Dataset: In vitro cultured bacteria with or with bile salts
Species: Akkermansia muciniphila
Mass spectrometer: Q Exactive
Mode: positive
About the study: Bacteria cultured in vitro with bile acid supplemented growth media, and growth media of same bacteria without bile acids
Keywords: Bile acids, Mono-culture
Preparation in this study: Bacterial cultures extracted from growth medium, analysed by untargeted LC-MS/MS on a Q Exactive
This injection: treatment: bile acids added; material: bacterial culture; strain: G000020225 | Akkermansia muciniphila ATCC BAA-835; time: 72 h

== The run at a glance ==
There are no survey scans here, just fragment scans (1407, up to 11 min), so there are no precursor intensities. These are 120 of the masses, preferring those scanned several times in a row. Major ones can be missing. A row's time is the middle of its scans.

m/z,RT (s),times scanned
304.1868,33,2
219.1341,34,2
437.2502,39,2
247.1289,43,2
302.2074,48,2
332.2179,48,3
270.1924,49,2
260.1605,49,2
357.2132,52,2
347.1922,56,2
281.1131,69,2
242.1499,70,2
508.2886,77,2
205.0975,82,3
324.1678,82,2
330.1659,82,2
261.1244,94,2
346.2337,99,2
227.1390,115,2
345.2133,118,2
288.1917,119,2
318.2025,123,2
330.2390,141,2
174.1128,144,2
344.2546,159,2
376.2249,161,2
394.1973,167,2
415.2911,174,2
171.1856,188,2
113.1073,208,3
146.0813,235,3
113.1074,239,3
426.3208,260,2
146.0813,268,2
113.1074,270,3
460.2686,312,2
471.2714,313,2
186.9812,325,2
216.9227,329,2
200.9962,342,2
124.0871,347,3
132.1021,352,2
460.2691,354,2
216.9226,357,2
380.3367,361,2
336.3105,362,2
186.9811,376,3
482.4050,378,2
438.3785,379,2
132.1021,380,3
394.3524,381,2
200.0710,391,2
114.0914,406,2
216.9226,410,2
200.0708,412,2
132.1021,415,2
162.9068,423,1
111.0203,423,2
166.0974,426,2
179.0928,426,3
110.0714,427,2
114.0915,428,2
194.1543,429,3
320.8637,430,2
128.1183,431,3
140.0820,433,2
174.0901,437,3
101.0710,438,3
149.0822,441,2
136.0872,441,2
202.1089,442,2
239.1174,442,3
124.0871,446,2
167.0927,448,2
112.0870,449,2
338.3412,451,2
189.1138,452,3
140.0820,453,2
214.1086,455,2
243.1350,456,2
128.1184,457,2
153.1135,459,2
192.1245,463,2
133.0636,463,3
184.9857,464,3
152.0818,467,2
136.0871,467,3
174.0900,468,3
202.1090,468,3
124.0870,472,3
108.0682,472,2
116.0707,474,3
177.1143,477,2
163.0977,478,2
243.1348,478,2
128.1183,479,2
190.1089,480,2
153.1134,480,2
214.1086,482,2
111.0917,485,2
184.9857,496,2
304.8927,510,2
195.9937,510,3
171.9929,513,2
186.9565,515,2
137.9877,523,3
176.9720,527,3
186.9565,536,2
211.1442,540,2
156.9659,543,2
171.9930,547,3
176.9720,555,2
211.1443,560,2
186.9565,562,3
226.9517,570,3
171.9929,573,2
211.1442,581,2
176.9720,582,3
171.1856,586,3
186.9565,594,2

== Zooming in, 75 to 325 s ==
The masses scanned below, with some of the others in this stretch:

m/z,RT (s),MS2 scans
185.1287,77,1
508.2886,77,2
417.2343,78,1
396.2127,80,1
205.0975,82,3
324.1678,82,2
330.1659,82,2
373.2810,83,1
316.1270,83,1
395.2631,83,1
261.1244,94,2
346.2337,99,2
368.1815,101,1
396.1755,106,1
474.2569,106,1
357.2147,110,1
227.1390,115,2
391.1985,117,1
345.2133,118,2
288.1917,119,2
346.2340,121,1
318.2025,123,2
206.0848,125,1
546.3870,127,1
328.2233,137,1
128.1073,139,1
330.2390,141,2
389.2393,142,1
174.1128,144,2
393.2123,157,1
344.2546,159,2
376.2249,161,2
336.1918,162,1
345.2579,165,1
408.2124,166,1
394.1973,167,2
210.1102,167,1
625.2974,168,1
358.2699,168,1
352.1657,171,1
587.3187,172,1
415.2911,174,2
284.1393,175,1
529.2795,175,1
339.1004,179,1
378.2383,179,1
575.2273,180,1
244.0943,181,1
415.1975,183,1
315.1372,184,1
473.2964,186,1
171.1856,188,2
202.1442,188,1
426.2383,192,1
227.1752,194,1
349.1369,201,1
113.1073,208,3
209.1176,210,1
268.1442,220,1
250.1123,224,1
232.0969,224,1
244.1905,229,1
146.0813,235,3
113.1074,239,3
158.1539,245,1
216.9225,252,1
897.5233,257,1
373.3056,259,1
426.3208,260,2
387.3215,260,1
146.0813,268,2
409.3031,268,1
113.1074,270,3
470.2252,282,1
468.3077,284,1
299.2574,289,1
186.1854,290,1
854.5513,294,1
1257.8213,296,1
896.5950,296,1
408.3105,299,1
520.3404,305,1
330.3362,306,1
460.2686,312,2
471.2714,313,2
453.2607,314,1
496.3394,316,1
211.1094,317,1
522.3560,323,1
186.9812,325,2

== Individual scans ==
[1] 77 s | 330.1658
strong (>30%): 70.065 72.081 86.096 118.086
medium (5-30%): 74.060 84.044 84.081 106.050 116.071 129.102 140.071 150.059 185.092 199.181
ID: Ion formula probably C14H24N3O6+.
Peak assignments: 70.065 C4H8N+ | 72.081 C4H10N+ | 74.060 C3H8NO+ | 84.044 C4H6NO+ | 84.081 C5H10N+ | 86.096 C5H12N+ | 106.050 C3H8NO3+ | 116.071 C5H10NO2+ | 118.086 C5H12NO2+ | 129.102 C6H13N2O+ | 140.071 C7H10NO2+ | 185.092 C8H13N2O3+ | 199.181 C11H23N2O+

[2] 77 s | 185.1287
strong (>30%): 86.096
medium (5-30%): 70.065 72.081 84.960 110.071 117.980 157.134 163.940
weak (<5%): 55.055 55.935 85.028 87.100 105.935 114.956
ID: Ion formula C9H17N2O2+; adduct and structure open. Likely class: Carboxylic acids and derivatives. Possibly formed in the source.
Peak assignments: 55.055 C4H7+ | 70.065 C4H8N+ | 72.081 C4H10N+ | 86.096 C5H12N+ (loss of C4H5NO2) | 157.134 C8H17N2O+ (loss of CO)

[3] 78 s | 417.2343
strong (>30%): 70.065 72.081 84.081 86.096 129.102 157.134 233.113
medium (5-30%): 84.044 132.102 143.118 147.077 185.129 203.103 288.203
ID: Likely formula C18H32N4O7 ([M+H]+, ion C18H33N4O7+). Likely class: Polypeptides.
Peak assignments: 70.065 C4H8N+ | 72.081 C4H10N+ | 84.044 C4H6NO+ | 84.081 C5H10N+ | 86.096 C5H12N+ | 129.102 C6H13N2O+ | 132.102 C6H14NO2+ | 143.118 C7H15N2O+ | 147.077 C5H11N2O3+ | 157.134 C8H17N2O+ | 185.129 C9H17N2O2+ | 203.103 C8H15N2O4+ | 233.113 C9H17N2O5+

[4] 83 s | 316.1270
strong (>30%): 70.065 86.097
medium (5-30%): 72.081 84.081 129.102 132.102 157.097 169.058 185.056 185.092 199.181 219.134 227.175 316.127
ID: [M+Na]+ of C14H19N3O4; a weak lead is Ala-Gly-Phe, CC(N)C(=O)NCC(=O)NC(Cc1ccccc1)C(=O)O or something close to it. Another ion of the same compound would help confirm this.
Peak assignments: 70.065 C4H8N+ | 72.081 C4H10N+ | 84.081 C5H10N+ | 86.097 C5H12N+ | 129.102 C6H13N2O+ | 132.102 C6H14NO2+ | 157.097 C7H13N2O2+ | 169.058 C5H10N2NaO3+ | 185.056 C7H9N2O4+ | 185.092 C8H13N2O3+ | 316.127 precursor

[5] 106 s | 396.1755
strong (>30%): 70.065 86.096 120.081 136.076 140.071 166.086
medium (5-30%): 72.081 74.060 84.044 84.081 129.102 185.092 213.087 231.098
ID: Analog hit: Glu-Val-Phe | CC(C)C(NC(=O)C(N)CCC(=O)O)C(=O)NC(Cc1ccccc1)C(=O)O | [M+H]+ | delta +1.9793 | +O -CH2. Formula C18H25N3O7, [M+H]+. The link is tentative.
Peak assignments: 70.065 C4H8N+ | 72.081 C4H10N+ | 74.060 C3H8NO+ | 84.044 C4H6NO+ | 84.081 C5H10N+ | 86.096 C5H12N+ | 120.081 C8H10N+ | 129.102 C6H13N2O+ | 136.076 C8H10NO+ | 140.071 C7H10NO2+ | 166.086 C9H12NO2+ | 185.092 C8H13N2O3+ | 213.087 C9H13N2O4+ | 231.098 C9H15N2O5+

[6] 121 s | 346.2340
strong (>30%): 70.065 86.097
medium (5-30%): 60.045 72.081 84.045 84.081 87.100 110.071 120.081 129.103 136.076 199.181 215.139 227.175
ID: Likely formula C16H31N3O5 ([M+H]+, ion C16H32N3O5+). Likely class: Polypeptides.
Peak assignments: 60.045 C2H6NO+ | 70.065 C4H8N+ | 72.081 C4H10N+ | 84.045 C4H6NO+ | 84.081 C5H10N+ | 86.097 C5H12N+ | 110.071 C5H8N3+ | 120.081 C8H10N+ | 129.103 C6H13N2O+ | 136.076 C8H10NO+ | 199.181 C11H23N2O+ | 215.139 C10H19N2O3+ | 227.175 C12H23N2O2+

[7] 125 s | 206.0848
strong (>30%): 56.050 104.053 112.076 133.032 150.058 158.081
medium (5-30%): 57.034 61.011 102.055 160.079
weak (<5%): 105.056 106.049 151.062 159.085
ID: C8H15NO3S, [M+H]+, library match (level 2). SMILES CCC(=O)NC(CCSC)C(=O)O.
Peak assignments: 56.050 C3H6N+ | 57.034 C3H5O+ | 61.011 C2H5S+ | 102.055 C4H8NO2+ | 104.053 C4H10NS+ | 112.076 C6H10NO+ (loss of C2H6O2S) | 133.032 C5H9O2S+ (*C(CCSC)C(=O)O) | 150.058 C5H12NO2S+ (*NC(CCSC)C(=O)O) | 158.081 C7H12NO3+ (loss of CH4S) | 160.079 C7H14NOS+ (loss of CH2O2)

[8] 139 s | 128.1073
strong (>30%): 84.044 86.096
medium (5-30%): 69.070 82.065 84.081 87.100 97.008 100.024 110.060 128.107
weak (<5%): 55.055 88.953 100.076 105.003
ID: Ion formula C7H14NO+; adduct and structure open.
Peak assignments: 69.070 C5H9+ (loss of C2H5NO) | 82.065 C5H8N+ (loss of C2H6O) | 84.044 C4H6NO+ (loss of C3H8) | 84.081 C5H10N+ (loss of C2H4O) | 86.096 C5H12N+ (loss of C2H2O) | 100.076 C5H10NO+ (loss of C2H4) | 128.107 precursor

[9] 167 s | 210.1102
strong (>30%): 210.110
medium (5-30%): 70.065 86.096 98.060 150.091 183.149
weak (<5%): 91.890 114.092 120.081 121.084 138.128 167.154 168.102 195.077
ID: Likely formula C9H17NO3 ([M+Na]+, ion C9H17NNaO3+). Likely class: Carboxylic acids and derivatives. Another ion of the same compound would help confirm this.
Peak assignments: 70.065 C4H8N+ | 86.096 C5H12N+ | 98.060 C5H8NO+ | 114.092 C6H12NO+ (loss of C3H5NaO2) | 120.081 C8H10N+ | 150.091 C9H12NO+ | 168.102 C9H14NO2+ | 210.110 precursor

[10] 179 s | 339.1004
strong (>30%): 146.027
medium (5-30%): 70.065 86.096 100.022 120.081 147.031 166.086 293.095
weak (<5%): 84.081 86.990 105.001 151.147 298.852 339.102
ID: Likely formula C15H18N2O5S ([M+H]+, ion C15H19N2O5S+). Likely class: Carboxylic acids and derivatives.
Peak assignments: 70.065 C4H8N+ | 86.096 C5H12N+ | 100.022 C4H6NS+ | 120.081 C8H10N+ | 146.027 C5H8NO2S+ | 166.086 C9H12NO2+ | 293.095 C14H17N2O3S+ (loss of CH2O2) | 339.102 precursor
Candidates for C15H18N2O5S [M+H]+, with the chance of each: CC1(C(=O)NC(Cc2ccccc2)C(=O)O)NC(C(=O)O)CS1 (in silico) (0.19) | O=C(O)C(Cc1ccccc1)NC(=O)C1CSCC(C(=O)O)N1 (in silico) (0.03) | something else (0.78)

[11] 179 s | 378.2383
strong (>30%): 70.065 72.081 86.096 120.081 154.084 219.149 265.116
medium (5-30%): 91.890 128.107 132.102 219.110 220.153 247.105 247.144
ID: Ion formula C20H32N3O4+; adduct and structure open.
Peak assignments: 70.065 C4H8N+ | 72.081 C4H10N+ | 86.096 C5H12N+ | 120.081 C8H10N+ | 128.107 C7H14NO+ | 132.102 C6H14NO2+ | 219.149 C13H19N2O+ | 247.144 C14H19N2O2+

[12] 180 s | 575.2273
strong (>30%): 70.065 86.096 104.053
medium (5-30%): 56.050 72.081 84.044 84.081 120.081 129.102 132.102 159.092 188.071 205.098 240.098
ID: Fragments with one fitting formula: 159.092 C10H11N2+, 132.102 C6H14NO2+, 129.102 C6H13N2O+, 120.081 C8H10N+, 86.096 C5H12N+, 84.081 C5H10N+, 84.044 C4H6NO+, 72.081 C4H10N+, 70.065 C4H8N+, 56.050 C3H6N+.

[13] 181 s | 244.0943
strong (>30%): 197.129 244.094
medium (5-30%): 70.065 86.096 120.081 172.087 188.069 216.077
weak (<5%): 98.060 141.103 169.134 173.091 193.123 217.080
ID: Ion formula probably C12H15NNaO3+.
Peak assignments: 70.065 C4H8N+ | 86.096 C5H12N+ | 98.060 C5H8NO+ | 120.081 C8H10N+ | 172.087 C10H13NaO+• | 188.069 C9H11NNaO2+ (loss of C3H4O) | 216.077 C11H13NaO3+• | 244.094 precursor

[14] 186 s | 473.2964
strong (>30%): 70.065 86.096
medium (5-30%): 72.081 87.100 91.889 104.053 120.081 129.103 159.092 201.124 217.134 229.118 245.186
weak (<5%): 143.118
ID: Ion formula probably C22H41N4O7+. Another ion of the same compound would help confirm this.
Peak assignments: 70.065 C4H8N+ | 72.081 C4H10N+ | 86.096 C5H12N+ | 120.081 C8H10N+ | 129.103 C6H13N2O+ | 143.118 C7H15N2O+ | 159.092 C10H11N2+ | 201.124 C9H17N2O3+ | 217.134 C13H17N2O+ | 229.118 C10H17N2O4+ | 245.186 C12H25N2O3+

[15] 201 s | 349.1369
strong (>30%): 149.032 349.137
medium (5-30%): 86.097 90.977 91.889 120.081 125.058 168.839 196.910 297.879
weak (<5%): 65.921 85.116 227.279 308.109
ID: Likely formula C15H22N2O6 ([M+Na]+, ion C15H22N2NaO6+). Likely class: Pyrimidine nucleosides.
Peak assignments: 86.097 C5H12N+ | 120.081 C8H10N+ | 125.058 C5H10NaO2+ | 149.032 C5H6N2NaO2+ | 349.137 precursor
Candidates for C15H22N2O6 [M+Na]+, with the chance of each: Cc1cn(C2CC(OC(=O)C(C)(C)C)C(CO)O2)c(=O)[nH]c1=O (in silico) (0.05) | Cc1cn(C2CC(O)C(COC(=O)C(C)(C)C)O2)c(=O)[nH]c1=O (0.05) | CCCCC(=O)OC1CC(n2cc(C)c(=O)[nH]c2=O)OC1CO (in silico) (0.04) | something else (0.86)

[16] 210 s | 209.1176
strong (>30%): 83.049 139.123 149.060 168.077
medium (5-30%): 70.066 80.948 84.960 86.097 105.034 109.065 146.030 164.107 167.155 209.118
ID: Fragments with one fitting formula: 164.107 C10H14NO+, 139.123 C8H15N2+, 109.065 C7H9O+, 86.097 C5H12N+, 83.049 C5H7O+, 70.066 C4H8N+.

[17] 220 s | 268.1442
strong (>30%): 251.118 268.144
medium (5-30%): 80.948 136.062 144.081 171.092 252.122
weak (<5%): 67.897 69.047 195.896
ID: Ion formula C16H18N3O+; adduct and structure open.
Peak assignments: 144.081 C10H10N+ | 171.092 C11H11N2+ (loss of C5H7NO) | 251.118 C16H15N2O+ (loss of NH3) | 268.144 precursor

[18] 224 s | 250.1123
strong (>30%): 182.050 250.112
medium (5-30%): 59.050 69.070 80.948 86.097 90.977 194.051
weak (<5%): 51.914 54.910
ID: Tentatively N-(3-methylbut-2-enyl)-2-methylsulfanyl-7H-purin-6-amine, CSc1nc(NCC=C(C)C)c2[nH]cnc2n1 (C11H15N5S, [M+H]+).
Peak assignments: 69.070 C5H9+ | 86.097 C5H12N+ | 182.050 C6H8N5S+ (loss of C5H8) | 194.051 C7H8N5S+ (loss of C4H8) | 250.112 precursor
Candidates for C11H15N5S [M+H]+, with the chance of each: N-(3-methylbut-2-enyl)-2-methylsulfanyl-7H-purin-6-amine, CSc1nc(NCC=C(C)C)c2[nH]cnc2n1 (0.60) | something else (0.40)

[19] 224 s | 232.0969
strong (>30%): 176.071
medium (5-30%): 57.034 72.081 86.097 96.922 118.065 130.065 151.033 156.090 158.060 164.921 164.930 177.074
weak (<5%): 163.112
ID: Ion formula probably C13H14NO3+.
Peak assignments: 57.034 C3H5O+ | 118.065 C8H8N+ | 130.065 C9H8N+ | 158.060 C10H8NO+ (loss of C3H6O2) | 176.071 C10H10NO2+ (loss of C3H4O)

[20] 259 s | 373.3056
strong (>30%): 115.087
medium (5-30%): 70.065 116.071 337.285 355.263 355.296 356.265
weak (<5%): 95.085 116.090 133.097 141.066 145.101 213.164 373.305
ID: Likely formula C20H40N2O4 ([M+H]+, ion C20H41N2O4+). Likely class: Carboxylic acids and derivatives.
Peak assignments: 70.065 C4H8N+ | 115.087 C5H11N2O+ | 116.071 C5H10NO2+ | 337.285 C20H37N2O2+ (loss of 2 H2O) | 355.296 C20H39N2O3+ (loss of H2O) | 373.305 precursor

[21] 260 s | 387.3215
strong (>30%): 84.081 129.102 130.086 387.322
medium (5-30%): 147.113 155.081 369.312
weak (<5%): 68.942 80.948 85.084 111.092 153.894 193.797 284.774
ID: Likely formula C21H42N2O4 ([M+H]+, ion C21H43N2O4+). Likely class: Carboxylic acids and derivatives.
Peak assignments: 84.081 C5H10N+ | 129.102 C6H13N2O+ | 130.086 C6H12NO2+ | 147.113 C6H15N2O2+ | 155.081 C7H11N2O2+ | 369.312 C21H41N2O3+ (loss of H2O) | 387.322 precursor

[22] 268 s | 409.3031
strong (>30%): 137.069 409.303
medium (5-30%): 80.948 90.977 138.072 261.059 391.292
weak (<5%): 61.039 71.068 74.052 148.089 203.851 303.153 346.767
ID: [M+Na]+ of C21H42N2O4; a weak lead is 3-hydroxyhexadecanoyl ornithine, CCCCCCCCCCCCCC(O)CC(=O)NC(CCCN)C(=O)O or something close to it. Likely class: Carboxylic acids and derivatives. Another ion of the same compound would help confirm this.
Peak assignments: 137.069 C5H10N2NaO+ | 391.292 C21H40N2NaO3+ (loss of H2O) | 409.303 precursor

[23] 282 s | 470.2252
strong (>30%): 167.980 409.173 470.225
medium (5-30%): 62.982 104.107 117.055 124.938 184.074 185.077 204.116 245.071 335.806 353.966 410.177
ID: Fragments with one fitting formula: 117.055 C5H9O3+, 104.107 C5H14NO+.

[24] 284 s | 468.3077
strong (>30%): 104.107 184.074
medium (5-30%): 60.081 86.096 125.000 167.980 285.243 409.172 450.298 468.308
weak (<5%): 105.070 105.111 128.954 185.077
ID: Lipid: LPC 14:0 (C22H46NO7P, [M+H]+). Branching and the place of the chain on the backbone are not determined.
Peak assignments: 60.081 C3H10N+ | 86.096 C5H12N+ | 104.107 C5H14NO+ | 105.070 C8H9+ | 125.000 C2H6O4P+ | 184.074 C5H15NO4P+ | 285.243 C17H33O3+ | 450.298 C22H45NO6P+ (loss of H2O) | 468.308 precursor

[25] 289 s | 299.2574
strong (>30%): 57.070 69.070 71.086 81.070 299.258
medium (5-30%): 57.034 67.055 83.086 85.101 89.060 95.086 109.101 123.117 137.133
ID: Ion formula C18H35O3+; adduct and structure open. Likely class: Glycerolipids.
Peak assignments: 57.034 C3H5O+ | 57.070 C4H9+ | 67.055 C5H7+ | 69.070 C5H9+ | 71.086 C5H11+ | 81.070 C6H9+ | 83.086 C6H11+ | 85.101 C6H13+ | 95.086 C7H11+ | 109.101 C8H13+ | 123.117 C9H15+ | 137.133 C10H17+ | 299.258 precursor

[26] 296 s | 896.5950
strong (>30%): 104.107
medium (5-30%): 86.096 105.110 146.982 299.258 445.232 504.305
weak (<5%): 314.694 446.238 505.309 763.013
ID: Fragments with one fitting formula: 104.107 C5H14NO+, 86.096 C5H12N+.

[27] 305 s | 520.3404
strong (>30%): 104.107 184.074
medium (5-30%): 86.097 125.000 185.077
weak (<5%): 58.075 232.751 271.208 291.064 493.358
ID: Level 3: LPC 18:2 | C26H50NO7P | [M+H]+. Double-bond position and branching are not determined.
Peak assignments: 86.097 C5H12N+ | 104.107 C5H14NO+ | 125.000 C2H6O4P+ | 184.074 C5H15NO4P+

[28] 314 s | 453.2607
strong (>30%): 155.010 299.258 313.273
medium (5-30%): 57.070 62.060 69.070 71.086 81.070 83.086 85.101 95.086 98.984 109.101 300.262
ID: A weak lead: LPG 15:0, C21H43O9P, [M+H-H2O]+. Another ion of the same compound would help confirm this.
Peak assignments: 57.070 C4H9+ | 69.070 C5H9+ | 71.086 C5H11+ | 81.070 C6H9+ | 83.086 C6H11+ | 85.101 C6H13+ | 95.086 C7H11+ | 98.984 H4O4P+ | 109.101 C8H13+ | 155.010 C3H8O5P+ | 299.258 C18H35O3+ | 313.273 C19H37O3+

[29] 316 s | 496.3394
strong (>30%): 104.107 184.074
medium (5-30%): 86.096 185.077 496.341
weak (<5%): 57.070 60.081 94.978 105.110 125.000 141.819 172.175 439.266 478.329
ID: lysophosphatidylcholine; LPC 16:0; C24H50NO7P; [M+H]+.
Peak assignments: 60.081 C3H10N+ | 86.096 C5H12N+ | 104.107 C5H14NO+ | 125.000 C2H6O4P+ | 184.074 C5H15NO4P+ | 496.341 precursor

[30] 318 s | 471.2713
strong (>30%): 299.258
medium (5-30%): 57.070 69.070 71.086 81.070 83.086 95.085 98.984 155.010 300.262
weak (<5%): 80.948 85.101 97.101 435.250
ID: Elutes with scan 28, and the two masses fit one molecule, C21H43O9P, as [M+H-H2O]+ there and [M+H]+ here. [M+H]+ of LPG 15:0, C21H43O9P.
Peak assignments: 57.070 C4H9+ | 69.070 C5H9+ | 71.086 C5H11+ | 81.070 C6H9+ | 83.086 C6H11+ | 85.101 C6H13+ | 95.085 C7H11+ | 97.101 C7H13+ | 98.984 H4O4P+ | 155.010 C3H8O5P+ | 299.258 C18H35O3+

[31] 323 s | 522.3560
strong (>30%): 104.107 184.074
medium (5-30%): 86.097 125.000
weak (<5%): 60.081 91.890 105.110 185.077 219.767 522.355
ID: Fragments are those of a lysophosphatidylcholine. Mass fits LPC 18:1, C26H52NO7P, as [M+H]+.
Peak assignments: 60.081 C3H10N+ | 86.097 C5H12N+ | 104.107 C5H14NO+ | 125.000 C2H6O4P+ | 184.074 C5H15NO4P+ | 522.355 precursor

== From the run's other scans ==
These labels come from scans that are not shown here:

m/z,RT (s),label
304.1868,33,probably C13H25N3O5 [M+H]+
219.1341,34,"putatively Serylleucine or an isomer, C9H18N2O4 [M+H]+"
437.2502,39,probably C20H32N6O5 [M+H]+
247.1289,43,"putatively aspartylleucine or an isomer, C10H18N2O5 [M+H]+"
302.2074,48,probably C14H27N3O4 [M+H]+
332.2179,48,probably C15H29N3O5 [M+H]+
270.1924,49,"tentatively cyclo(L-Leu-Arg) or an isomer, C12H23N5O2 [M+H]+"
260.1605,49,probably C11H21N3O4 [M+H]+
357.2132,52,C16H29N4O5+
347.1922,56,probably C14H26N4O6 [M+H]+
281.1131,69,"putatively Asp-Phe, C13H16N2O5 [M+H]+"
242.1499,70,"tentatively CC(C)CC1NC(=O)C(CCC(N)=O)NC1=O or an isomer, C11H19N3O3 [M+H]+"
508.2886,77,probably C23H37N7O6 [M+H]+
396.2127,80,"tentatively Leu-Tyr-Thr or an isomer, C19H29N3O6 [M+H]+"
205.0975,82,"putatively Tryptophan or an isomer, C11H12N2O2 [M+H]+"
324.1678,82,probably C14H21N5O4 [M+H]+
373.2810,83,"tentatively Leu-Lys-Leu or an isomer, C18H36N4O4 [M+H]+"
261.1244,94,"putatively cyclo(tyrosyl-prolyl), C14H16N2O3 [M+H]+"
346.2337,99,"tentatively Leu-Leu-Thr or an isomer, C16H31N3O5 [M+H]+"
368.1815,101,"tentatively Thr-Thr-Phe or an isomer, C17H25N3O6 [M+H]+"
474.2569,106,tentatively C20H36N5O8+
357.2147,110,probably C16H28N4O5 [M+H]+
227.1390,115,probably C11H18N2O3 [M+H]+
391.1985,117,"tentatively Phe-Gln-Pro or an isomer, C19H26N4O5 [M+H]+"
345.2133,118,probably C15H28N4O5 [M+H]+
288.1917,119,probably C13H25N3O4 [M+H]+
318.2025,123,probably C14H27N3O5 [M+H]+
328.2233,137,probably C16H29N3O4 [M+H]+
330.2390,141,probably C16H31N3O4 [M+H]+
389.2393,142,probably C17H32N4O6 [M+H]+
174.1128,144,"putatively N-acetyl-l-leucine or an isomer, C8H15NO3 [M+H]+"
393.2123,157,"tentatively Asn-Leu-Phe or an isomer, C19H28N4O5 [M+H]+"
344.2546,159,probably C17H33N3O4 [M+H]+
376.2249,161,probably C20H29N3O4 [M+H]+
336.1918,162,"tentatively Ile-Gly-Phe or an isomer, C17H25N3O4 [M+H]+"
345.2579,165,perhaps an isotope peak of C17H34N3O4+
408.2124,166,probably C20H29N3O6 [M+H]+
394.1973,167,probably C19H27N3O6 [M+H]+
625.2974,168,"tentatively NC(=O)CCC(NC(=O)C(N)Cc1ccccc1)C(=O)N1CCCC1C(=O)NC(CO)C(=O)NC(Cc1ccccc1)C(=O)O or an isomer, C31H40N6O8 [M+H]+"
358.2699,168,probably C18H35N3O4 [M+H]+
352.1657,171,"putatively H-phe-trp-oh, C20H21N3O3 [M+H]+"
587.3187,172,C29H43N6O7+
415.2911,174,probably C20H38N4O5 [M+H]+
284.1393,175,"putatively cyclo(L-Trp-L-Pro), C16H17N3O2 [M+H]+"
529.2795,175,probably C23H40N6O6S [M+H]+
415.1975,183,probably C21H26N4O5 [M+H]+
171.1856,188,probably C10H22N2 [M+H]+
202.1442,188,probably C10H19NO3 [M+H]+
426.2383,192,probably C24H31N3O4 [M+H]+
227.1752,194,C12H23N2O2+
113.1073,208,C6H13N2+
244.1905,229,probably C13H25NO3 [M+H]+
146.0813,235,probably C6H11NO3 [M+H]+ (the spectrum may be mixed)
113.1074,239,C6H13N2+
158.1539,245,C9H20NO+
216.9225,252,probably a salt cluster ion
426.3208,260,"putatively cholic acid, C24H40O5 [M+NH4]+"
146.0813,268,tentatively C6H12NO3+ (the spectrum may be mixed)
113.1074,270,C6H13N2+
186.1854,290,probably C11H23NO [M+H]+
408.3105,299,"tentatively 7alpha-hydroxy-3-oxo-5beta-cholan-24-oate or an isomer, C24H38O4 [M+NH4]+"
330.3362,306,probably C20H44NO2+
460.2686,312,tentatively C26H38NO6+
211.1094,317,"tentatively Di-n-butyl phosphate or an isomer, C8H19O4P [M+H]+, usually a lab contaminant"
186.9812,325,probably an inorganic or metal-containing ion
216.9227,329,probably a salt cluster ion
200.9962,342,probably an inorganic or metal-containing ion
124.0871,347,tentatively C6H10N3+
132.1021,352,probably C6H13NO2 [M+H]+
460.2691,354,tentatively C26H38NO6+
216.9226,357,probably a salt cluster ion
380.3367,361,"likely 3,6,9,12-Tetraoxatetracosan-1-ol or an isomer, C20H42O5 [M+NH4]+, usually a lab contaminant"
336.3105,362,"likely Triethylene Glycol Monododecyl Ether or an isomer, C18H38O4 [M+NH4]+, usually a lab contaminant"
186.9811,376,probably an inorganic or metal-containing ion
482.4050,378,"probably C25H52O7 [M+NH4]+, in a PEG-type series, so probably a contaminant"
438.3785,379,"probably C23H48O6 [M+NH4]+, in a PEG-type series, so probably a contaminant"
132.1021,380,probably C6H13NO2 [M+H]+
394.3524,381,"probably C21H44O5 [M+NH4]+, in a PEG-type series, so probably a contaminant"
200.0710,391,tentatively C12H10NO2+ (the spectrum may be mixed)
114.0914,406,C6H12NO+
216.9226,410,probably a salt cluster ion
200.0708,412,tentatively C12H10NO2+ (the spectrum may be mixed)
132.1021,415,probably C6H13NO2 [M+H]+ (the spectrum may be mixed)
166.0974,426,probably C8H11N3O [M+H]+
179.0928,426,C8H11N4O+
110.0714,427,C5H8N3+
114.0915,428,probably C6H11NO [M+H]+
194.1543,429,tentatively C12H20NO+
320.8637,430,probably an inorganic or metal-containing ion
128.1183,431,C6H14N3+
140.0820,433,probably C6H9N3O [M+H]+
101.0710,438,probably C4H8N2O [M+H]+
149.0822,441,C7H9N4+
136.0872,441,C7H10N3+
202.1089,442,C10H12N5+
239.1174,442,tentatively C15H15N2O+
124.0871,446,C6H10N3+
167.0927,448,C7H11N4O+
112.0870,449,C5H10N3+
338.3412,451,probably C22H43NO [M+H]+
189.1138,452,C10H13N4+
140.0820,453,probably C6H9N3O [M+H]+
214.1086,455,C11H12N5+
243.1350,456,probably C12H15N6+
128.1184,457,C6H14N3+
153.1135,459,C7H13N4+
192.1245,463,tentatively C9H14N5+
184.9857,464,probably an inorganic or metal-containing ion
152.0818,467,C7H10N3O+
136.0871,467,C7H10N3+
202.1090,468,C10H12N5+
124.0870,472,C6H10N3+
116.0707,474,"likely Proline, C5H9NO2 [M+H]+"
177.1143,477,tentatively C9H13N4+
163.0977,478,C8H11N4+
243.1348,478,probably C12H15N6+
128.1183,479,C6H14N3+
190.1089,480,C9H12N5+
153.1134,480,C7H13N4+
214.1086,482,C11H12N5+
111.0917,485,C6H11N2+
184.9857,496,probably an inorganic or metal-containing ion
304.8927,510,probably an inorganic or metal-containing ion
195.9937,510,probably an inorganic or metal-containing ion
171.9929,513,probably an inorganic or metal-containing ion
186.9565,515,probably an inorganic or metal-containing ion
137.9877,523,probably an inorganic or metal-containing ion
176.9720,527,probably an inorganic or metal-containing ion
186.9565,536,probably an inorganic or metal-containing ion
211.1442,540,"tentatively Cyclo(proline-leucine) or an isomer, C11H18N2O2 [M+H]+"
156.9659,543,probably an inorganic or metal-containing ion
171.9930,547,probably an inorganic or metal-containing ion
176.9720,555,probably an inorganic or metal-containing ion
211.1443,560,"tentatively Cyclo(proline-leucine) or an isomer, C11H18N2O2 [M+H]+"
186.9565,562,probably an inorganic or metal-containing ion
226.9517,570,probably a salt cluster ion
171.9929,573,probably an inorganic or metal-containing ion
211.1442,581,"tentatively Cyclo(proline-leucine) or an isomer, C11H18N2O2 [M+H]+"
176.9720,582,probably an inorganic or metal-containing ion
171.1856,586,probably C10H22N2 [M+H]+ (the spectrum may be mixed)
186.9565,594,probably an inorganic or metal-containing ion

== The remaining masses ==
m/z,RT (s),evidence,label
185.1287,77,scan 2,C9H17N2O2+
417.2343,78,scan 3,probably C18H32N4O7 [M+H]+
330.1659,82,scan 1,tentatively C14H24N3O6+
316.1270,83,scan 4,"tentatively Ala-Gly-Phe or an isomer, C14H19N3O4 [M+Na]+"
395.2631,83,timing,probably [M+Na]+ of the molecule that gives 373.2810 (tentatively Leu-Lys-Leu or an isomer)
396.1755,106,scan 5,probably C18H25N3O7 [M+H]+
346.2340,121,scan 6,probably C16H31N3O5 [M+H]+
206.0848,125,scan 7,"putatively CCC(=O)NC(CCSC)C(=O)O, C8H15NO3S [M+H]+"
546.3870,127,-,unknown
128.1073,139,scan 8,C7H14NO+
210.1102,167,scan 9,probably C9H17NO3 [M+Na]+
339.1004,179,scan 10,probably C15H18N2O5S [M+H]+
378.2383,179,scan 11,C20H32N3O4+
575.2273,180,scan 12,unknown
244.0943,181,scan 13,tentatively C12H15NNaO3+
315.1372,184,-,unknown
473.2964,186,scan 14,tentatively C22H41N4O7+
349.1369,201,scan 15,probably C15H22N2O6 [M+Na]+
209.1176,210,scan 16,unknown
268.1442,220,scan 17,C16H18N3O+
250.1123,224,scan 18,"tentatively N-(3-methylbut-2-enyl)-2-methylsulfanyl-7H-purin-6-amine, C11H15N5S [M+H]+"
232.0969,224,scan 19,tentatively C13H14NO3+
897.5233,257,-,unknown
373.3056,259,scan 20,probably C20H40N2O4 [M+H]+
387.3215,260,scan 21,probably C21H42N2O4 [M+H]+
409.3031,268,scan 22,"tentatively 3-hydroxyhexadecanoyl ornithine or an isomer, C21H42N2O4 [M+Na]+"
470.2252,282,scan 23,unknown
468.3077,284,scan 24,"LPC 14:0, C22H46NO7P [M+H]+"
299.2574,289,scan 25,C18H35O3+
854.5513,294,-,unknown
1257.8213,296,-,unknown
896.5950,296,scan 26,unknown
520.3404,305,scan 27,"LPC 18:2, C26H50NO7P [M+H]+"
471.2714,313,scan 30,"LPG 15:0, C21H43O9P [M+H]+"
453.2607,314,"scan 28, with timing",probably [M+H-H2O]+ of the molecule that gives 471.2714 (LPG 15:0)
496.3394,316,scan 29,"LPC 16:0, C24H50NO7P [M+H]+"
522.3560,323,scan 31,"LPC 18:1, C26H52NO7P [M+H]+"
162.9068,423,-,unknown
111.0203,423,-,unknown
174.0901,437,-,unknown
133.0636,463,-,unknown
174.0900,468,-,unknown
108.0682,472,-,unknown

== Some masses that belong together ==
- At 83 s, 2 masses probably come from one molecule, tentatively Leu-Lys-Leu or an isomer (C18H36N4O4): 373.2810 [M+H]+ and 395.2631 [M+Na]+.
- At 313 s, 2 masses probably come from one molecule, LPG 15:0 (C21H43O9P): 471.2714 [M+H]+ and 453.2607 [M+H-H2O]+.